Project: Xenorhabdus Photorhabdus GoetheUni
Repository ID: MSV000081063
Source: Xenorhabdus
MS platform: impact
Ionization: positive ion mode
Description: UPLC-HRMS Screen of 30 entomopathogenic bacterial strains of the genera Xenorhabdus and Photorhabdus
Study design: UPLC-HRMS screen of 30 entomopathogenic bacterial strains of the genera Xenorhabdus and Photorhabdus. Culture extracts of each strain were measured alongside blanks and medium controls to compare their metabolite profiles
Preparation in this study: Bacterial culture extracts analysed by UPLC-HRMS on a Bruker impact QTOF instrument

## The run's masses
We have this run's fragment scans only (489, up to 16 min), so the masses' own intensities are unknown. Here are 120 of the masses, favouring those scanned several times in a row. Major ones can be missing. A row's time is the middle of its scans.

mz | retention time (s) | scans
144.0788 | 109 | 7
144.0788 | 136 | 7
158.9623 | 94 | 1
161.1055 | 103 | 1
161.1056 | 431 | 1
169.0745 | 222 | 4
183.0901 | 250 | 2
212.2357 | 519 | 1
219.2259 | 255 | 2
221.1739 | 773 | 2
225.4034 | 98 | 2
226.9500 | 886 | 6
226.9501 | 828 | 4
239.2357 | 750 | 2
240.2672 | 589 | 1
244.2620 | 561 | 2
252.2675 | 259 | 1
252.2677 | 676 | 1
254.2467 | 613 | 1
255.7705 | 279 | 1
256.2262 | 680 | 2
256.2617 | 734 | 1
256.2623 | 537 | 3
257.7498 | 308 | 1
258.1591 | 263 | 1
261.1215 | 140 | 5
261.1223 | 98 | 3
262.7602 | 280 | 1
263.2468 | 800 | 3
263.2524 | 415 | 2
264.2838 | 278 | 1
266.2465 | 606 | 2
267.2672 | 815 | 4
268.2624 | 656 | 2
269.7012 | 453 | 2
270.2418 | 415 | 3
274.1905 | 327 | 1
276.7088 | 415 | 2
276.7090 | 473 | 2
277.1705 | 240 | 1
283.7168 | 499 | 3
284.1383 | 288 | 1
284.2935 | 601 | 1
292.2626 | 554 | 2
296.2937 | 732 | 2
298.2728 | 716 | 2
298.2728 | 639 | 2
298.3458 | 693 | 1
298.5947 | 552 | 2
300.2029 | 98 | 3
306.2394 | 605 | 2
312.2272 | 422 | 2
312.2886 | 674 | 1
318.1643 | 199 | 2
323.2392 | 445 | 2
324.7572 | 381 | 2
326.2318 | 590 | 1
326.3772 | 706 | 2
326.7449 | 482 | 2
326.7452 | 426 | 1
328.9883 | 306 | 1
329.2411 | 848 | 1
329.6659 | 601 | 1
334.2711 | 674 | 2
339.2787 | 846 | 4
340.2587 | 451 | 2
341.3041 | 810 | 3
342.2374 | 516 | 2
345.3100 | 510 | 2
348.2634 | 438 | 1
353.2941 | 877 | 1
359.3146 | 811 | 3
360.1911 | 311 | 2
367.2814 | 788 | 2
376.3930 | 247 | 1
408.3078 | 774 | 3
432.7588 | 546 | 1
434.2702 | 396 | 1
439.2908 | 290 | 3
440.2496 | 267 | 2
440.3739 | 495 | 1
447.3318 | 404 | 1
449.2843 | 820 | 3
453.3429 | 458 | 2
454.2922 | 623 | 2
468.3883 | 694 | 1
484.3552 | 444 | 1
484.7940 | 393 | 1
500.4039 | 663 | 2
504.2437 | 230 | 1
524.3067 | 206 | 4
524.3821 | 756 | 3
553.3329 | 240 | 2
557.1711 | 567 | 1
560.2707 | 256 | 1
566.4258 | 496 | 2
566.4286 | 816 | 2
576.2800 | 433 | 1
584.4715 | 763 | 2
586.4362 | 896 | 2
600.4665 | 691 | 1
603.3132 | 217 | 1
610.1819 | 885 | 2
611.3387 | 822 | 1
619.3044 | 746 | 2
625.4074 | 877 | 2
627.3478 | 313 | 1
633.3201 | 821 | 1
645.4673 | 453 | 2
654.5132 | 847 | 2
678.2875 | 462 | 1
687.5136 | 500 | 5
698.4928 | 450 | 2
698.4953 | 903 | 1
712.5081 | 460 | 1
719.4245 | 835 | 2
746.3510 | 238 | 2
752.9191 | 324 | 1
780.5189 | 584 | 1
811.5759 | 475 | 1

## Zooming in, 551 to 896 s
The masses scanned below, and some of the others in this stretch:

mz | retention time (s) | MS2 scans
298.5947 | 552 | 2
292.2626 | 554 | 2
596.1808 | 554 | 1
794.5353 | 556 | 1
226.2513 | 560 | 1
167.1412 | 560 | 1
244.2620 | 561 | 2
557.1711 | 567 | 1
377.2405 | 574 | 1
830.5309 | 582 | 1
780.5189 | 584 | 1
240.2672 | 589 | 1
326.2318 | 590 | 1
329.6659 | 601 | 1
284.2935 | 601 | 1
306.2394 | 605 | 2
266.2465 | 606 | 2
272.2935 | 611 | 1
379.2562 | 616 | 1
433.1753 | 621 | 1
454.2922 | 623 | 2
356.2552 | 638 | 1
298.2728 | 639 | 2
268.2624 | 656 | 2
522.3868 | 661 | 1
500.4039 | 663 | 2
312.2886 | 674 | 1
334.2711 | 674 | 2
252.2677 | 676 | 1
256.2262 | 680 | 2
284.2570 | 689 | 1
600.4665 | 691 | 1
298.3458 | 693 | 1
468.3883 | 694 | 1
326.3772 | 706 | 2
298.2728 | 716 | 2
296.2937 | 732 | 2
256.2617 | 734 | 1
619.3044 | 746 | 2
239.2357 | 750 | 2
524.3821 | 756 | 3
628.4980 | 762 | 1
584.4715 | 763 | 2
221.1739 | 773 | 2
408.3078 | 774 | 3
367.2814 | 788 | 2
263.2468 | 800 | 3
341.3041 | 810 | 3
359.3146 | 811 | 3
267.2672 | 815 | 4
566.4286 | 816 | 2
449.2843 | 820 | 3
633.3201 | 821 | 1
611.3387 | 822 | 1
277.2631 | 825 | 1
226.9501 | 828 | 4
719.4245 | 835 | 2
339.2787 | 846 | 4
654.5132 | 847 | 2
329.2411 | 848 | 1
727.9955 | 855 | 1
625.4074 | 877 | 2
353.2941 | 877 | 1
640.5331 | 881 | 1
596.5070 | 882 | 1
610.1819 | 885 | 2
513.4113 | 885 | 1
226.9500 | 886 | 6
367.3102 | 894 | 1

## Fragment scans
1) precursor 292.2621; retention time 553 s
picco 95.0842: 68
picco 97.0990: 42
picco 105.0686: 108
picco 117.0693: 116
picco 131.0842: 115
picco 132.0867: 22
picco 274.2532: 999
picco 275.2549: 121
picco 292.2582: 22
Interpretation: C19H34NO+; most likely C19H33NO as [M+H]+. No structure assigned. Confidence 0.99.
Peak formulas, by exact mass: m/z 292.2582 precursor | m/z 274.2532 C19H32N+ (H2O lost) | m/z 131.0842 C10H11+ | m/z 117.0693 C9H9+ | m/z 105.0686 C8H9+ (C11H25NO lost) | m/z 97.0990 C7H13+ (C12H21NO lost) | m/z 95.0842 C7H11+ (C12H23NO lost)

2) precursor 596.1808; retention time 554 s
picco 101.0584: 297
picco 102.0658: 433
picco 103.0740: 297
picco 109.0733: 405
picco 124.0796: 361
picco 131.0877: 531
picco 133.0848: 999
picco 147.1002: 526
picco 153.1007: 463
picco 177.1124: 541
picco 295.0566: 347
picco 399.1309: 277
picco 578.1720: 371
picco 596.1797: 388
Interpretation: Losses from the precursor: H2O to 578.1720. Tentative formulas, best first: C31H29F3N3O4S+, score 0.15. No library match.

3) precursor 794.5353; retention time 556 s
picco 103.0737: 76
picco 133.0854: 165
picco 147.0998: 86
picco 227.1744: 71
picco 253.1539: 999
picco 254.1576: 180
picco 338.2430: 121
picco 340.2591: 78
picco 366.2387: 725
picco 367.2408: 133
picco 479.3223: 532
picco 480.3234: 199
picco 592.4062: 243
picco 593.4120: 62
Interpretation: C40H72N7O9+; most likely C40H71N7O9 as [M+H]+. No structure assigned. Confidence 0.94.
Peak formulas, by exact mass: m/z 227.1744 C12H23N2O2+ | m/z 147.0998 C7H15O3+ | m/z 103.0737 C5H11O2+

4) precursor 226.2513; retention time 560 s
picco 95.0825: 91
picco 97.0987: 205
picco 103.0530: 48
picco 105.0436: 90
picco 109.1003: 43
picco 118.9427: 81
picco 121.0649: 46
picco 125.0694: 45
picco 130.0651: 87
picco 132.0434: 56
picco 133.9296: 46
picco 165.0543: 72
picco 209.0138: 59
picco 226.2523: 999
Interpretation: Best ion formula, uncertain: C15H32N+.

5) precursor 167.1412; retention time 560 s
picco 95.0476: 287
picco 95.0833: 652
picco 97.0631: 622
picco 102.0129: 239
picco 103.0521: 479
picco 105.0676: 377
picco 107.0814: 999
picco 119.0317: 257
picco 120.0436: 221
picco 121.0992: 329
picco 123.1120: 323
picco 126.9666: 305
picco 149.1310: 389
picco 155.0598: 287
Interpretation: Best ion formula, uncertain: C11H19O+. Much of the strong signal is not assigned to this ion.

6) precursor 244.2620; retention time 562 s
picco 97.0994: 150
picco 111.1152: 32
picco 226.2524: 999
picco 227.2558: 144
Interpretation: A weak lead: SPB 15:0;O, C15H33NO, [M+H]+. Confidence 0.58.
Peak formulas, by exact mass: m/z 226.2524 C15H32N+ (H2O lost) | m/z 97.0994 C7H13+

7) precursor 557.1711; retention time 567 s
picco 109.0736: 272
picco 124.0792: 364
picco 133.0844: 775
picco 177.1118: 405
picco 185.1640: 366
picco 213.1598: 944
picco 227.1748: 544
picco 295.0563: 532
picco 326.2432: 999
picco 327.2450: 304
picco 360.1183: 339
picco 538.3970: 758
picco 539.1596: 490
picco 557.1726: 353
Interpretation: Losses from the precursor: H2O to 539.1596. Tentative formulas, best first: C23H33N4O8S2+, score 0.26. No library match.

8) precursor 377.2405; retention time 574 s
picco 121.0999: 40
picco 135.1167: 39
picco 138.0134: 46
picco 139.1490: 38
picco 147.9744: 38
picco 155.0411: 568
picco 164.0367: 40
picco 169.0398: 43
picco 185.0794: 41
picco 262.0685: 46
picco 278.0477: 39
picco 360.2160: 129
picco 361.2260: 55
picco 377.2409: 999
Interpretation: C19H34N2NaO4+; most likely C19H34N2O4 as [M+Na]+. No structure assigned. Confidence 0.75. Likely class: Carboxylic acids and derivatives.
Peak formulas, by exact mass: m/z 377.2409 precursor | m/z 185.0794 C9H13O4+ (C10H21N2Na lost) | m/z 155.0411 C4H8N2NaO3+ | m/z 138.0134 C4H5NNaO3+ | m/z 135.1167 C10H15+ | m/z 121.0999 C9H13+

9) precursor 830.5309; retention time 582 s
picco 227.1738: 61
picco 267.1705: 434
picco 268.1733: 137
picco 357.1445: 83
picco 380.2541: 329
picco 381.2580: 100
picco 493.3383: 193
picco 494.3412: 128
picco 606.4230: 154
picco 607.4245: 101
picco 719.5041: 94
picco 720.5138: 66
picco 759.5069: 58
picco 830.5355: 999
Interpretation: C41H73N7NaO9+; most likely C41H73N7O9 as [M+Na]+. No structure assigned. Another ion of the same compound would help confirm this. Confidence 0.76.

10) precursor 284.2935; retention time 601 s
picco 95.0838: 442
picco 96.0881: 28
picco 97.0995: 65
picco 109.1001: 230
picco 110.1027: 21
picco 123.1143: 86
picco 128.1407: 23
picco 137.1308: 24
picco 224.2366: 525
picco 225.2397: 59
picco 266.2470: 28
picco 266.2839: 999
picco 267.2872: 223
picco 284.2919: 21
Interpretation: C18H38NO+; most likely C18H37NO as [M+H]+. No structure assigned. Confidence 0.99.
Peak formulas, by exact mass: m/z 284.2919 precursor | m/z 266.2839 C18H36N+ (H2O lost) | m/z 224.2366 C15H30N+ (C3H8O lost) | m/z 123.1143 C9H15+ | m/z 109.1001 C8H13+ | m/z 97.0995 C7H13+ (C11H25NO lost) | m/z 95.0838 C7H11+

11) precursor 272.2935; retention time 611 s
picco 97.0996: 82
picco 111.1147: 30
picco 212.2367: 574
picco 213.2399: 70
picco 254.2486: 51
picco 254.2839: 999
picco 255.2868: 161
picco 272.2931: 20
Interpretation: C17H38NO+; most likely C17H37NO as [M+H]+. No structure assigned. Confidence 0.99.
Peak formulas, by exact mass: m/z 272.2931 precursor | m/z 254.2839 C17H36N+ (H2O lost) | m/z 212.2367 C14H30N+ (C3H8O lost) | m/z 97.0996 C7H13+

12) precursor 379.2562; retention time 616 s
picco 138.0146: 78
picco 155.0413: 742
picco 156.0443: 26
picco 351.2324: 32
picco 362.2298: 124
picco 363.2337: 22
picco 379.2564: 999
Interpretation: C19H36N2NaO4+; most likely C19H36N2O4 as [M+Na]+. No structure assigned. Confidence 1.00. Likely class: Carboxylic acids and derivatives.
Peak formulas, by exact mass: m/z 379.2564 precursor | m/z 362.2298 C19H33NNaO4+ (NH3 lost) | m/z 155.0413 C4H8N2NaO3+ | m/z 138.0146 C4H5NNaO3+
Ranked candidates for C19H36N2O4 [M+Na]+: 4-amino-4-oxo-2-(pentadecanoylamino)butanoic acid, CCCCCCCCCCCCCCC(=O)NC(CC(N)=O)C(=O)O (in silico) (0.09) | none of these (0.91)

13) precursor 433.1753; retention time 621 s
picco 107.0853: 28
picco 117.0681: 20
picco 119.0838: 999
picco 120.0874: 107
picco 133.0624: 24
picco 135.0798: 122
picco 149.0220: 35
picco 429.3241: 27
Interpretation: Tentative formulas, best first: C25H25N2O5+, score 0.09. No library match.

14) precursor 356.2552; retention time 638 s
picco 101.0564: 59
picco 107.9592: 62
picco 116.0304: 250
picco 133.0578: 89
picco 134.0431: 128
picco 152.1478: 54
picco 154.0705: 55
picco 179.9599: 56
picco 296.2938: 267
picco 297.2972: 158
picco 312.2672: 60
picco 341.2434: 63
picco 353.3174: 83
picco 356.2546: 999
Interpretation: Ion formula C21H35NNaO2+; adduct and structure open. Another ion of the same compound would help confirm this.

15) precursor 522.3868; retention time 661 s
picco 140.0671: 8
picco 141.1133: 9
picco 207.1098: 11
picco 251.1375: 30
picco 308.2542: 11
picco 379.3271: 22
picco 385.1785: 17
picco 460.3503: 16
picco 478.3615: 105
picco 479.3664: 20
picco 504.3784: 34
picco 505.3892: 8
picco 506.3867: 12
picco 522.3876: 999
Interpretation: Tentative formulas, best first: C29H52N3O5+, score 0.62. If right, neutral C29H51N3O5, [M+H]+. Assuming C29H52N3O5+: assigned product ions: 504.3784 C29H50N3O4+, 478.3615 C27H48N3O4+, 460.3503 C27H46N3O3+, 379.3271 C23H43N2O2+, 251.1375 C13H19N2O3+, 207.1098 C11H15N2O2+. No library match.

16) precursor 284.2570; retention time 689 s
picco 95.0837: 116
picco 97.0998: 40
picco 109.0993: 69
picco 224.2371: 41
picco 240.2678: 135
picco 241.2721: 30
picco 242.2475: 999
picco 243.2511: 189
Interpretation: Ion formula C17H34NO2+; adduct and structure open. Confidence 0.98.
Peak formulas, by exact mass: m/z 242.2475 C15H32NO+ (C2H2O lost) | m/z 240.2678 C16H34N+ (CO2 lost) | m/z 224.2371 C15H30N+ (C2H4O2 lost) | m/z 109.0993 C8H13+ (C9H21NO2 lost) | m/z 97.0998 C7H13+ (C10H21NO2 lost) | m/z 95.0837 C7H11+ (C10H23NO2 lost)

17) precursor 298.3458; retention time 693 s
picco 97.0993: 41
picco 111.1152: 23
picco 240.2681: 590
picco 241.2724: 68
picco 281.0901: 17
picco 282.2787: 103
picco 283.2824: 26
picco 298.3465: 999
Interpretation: Ion formula C20H44N+; adduct and structure open. Confidence 0.99.
Peak formulas, by exact mass: m/z 298.3465 precursor | m/z 240.2681 C16H34N+ (C4H10 lost) | m/z 97.0993 C7H13+
Ranked candidates: Dymanthine, CCCCCCCCCCCCCCCCCCN(C)C as [M+H]+ (0.14) | tributyl(octyl)azanium, CCCCCCCC[N+](CCCC)(CCCC)CCCC as [M]+ (0.03) | none of these (0.83)

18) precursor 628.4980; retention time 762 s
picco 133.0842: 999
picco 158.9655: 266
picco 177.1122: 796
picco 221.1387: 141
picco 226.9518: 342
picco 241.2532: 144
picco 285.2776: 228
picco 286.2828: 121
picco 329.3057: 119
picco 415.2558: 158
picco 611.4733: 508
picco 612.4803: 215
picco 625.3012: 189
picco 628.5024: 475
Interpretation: C32H70NO10+; most likely C32H66O10 as [M+NH4]+. No structure assigned. Confidence 0.93. Likely class: Organooxygen compounds.
Peak formulas, by exact mass: m/z 611.4733 C32H67O10+ (NH3 lost) | m/z 285.2776 C18H37O2+ | m/z 177.1122 C8H17O4+ | m/z 133.0842 C6H13O3+
Ranked candidates for C32H66O10 [M+NH4]+: CCCCCCCCCCCCCCOCCOCCOCCOCCOCCOCCOCCOCCOCCO (0.49) | none of these (0.51)

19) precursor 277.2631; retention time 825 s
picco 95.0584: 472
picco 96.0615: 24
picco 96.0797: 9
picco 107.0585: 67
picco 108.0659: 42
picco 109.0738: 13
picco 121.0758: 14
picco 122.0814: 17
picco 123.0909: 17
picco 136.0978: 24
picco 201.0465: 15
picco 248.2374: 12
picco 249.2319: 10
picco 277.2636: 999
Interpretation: Tentative formulas, best first: C18H33N2+, score 0.34. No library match.

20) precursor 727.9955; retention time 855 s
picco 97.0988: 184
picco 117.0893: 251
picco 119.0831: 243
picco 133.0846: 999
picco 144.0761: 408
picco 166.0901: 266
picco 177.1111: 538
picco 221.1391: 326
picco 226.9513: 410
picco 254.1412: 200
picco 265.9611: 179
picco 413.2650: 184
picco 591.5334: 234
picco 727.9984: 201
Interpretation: By mass alone: 97.0988 C7H13+. Formula: undetermined. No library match.

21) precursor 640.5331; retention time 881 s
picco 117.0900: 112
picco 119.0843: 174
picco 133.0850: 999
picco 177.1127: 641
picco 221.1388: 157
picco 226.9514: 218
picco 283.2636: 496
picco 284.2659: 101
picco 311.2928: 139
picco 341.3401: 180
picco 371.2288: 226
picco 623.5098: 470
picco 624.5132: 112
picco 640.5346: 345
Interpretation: Ion formula C34H74NO9+; adduct and structure open. Confidence 0.99. Likely class: Organooxygen compounds.
Peak formulas, by exact mass: m/z 640.5346 precursor | m/z 623.5098 C34H71O9+ (NH3 lost) | m/z 341.3401 C22H45O2+ | m/z 311.2928 C20H39O2+ | m/z 283.2636 C18H35O2+ | m/z 119.0843 C9H11+ | m/z 117.0900 C6H13O2+

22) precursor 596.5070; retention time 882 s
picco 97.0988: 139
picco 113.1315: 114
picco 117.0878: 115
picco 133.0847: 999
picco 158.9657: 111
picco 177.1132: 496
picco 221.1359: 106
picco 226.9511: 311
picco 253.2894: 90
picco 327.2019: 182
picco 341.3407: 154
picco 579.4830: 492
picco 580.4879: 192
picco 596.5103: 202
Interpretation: Ion formula C32H70NO8+; adduct and structure open. Confidence 0.99.
Peak formulas, by exact mass: m/z 596.5103 precursor | m/z 579.4830 C32H67O8+ (NH3 lost) | m/z 253.2894 C18H37+ | m/z 113.1315 C8H17+ | m/z 97.0988 C7H13+

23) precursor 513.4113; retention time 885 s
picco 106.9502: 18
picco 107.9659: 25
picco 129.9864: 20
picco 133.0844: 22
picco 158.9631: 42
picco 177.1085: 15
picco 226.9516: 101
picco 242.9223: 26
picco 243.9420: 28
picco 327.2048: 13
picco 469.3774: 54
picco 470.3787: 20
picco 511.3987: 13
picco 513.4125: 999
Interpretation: Formula: undetermined. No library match.

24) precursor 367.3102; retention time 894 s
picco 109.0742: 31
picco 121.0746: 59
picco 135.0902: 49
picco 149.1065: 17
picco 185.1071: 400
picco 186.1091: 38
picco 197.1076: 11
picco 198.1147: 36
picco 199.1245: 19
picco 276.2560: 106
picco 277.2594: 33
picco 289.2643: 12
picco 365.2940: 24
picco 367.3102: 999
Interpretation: Tentative formulas, best first: C25H39N2+, score 0.25. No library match.

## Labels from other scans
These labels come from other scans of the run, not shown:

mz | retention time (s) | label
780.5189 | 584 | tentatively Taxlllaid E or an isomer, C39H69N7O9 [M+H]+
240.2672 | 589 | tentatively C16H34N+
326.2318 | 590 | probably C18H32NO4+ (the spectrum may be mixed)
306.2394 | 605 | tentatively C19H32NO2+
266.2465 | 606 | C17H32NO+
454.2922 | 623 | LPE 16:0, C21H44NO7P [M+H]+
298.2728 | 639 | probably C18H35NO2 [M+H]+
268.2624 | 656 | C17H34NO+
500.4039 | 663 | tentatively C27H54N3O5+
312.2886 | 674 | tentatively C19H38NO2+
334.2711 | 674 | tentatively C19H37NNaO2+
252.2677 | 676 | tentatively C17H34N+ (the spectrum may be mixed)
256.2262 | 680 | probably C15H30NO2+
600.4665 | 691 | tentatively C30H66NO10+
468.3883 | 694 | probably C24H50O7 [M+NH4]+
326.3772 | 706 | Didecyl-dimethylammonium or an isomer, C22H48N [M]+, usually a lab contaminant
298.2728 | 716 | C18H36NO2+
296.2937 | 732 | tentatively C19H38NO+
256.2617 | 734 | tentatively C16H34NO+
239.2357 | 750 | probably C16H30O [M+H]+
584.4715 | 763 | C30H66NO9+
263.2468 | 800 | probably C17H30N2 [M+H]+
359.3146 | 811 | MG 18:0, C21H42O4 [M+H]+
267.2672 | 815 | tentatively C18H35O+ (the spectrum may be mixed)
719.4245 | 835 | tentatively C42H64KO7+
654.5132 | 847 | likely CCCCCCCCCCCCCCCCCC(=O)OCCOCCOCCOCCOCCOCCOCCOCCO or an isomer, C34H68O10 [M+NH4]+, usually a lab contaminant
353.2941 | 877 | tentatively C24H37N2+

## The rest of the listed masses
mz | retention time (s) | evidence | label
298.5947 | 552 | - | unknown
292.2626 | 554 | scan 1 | probably C19H33NO [M+H]+
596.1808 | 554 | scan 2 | unknown
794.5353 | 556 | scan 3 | probably C40H71N7O9 [M+H]+
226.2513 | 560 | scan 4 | tentatively C15H32N+
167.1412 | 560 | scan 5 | tentatively C11H19O+ (the spectrum may be mixed)
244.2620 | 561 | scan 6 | tentatively SPB 15:0;O, C15H33NO [M+H]+
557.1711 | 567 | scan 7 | unknown
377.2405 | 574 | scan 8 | probably C19H34N2O4 [M+Na]+
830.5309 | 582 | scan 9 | probably C41H73N7O9 [M+Na]+
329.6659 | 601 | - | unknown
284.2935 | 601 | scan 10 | probably C18H37NO [M+H]+
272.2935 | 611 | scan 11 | probably C17H37NO [M+H]+
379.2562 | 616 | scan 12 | probably C19H36N2O4 [M+Na]+
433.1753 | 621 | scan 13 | unknown
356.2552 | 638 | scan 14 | probably C21H35NNaO2+
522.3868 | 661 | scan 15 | unknown
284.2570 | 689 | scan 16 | C17H34NO2+
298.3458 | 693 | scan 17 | C20H44N+
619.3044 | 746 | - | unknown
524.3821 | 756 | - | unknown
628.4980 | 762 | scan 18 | probably C32H66O10 [M+NH4]+
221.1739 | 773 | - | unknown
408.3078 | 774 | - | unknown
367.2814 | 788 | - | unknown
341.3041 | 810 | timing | probably [M+H-H2O]+ of the molecule that gives 359.3146 (MG 18:0)
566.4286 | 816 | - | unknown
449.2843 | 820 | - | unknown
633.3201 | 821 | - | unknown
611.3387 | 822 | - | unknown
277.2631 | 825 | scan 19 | unknown
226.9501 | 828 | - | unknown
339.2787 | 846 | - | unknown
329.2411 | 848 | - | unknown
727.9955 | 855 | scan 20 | unknown
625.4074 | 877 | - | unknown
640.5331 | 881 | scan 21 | C34H74NO9+
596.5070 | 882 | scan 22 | C32H70NO8+
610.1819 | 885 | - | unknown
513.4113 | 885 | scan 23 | unknown
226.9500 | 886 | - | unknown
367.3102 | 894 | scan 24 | unknown

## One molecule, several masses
- At 811 s, 2 masses probably come from one molecule, MG 18:0 (C21H42O4): 359.3146 [M+H]+ and 341.3041 [M+H-H2O]+.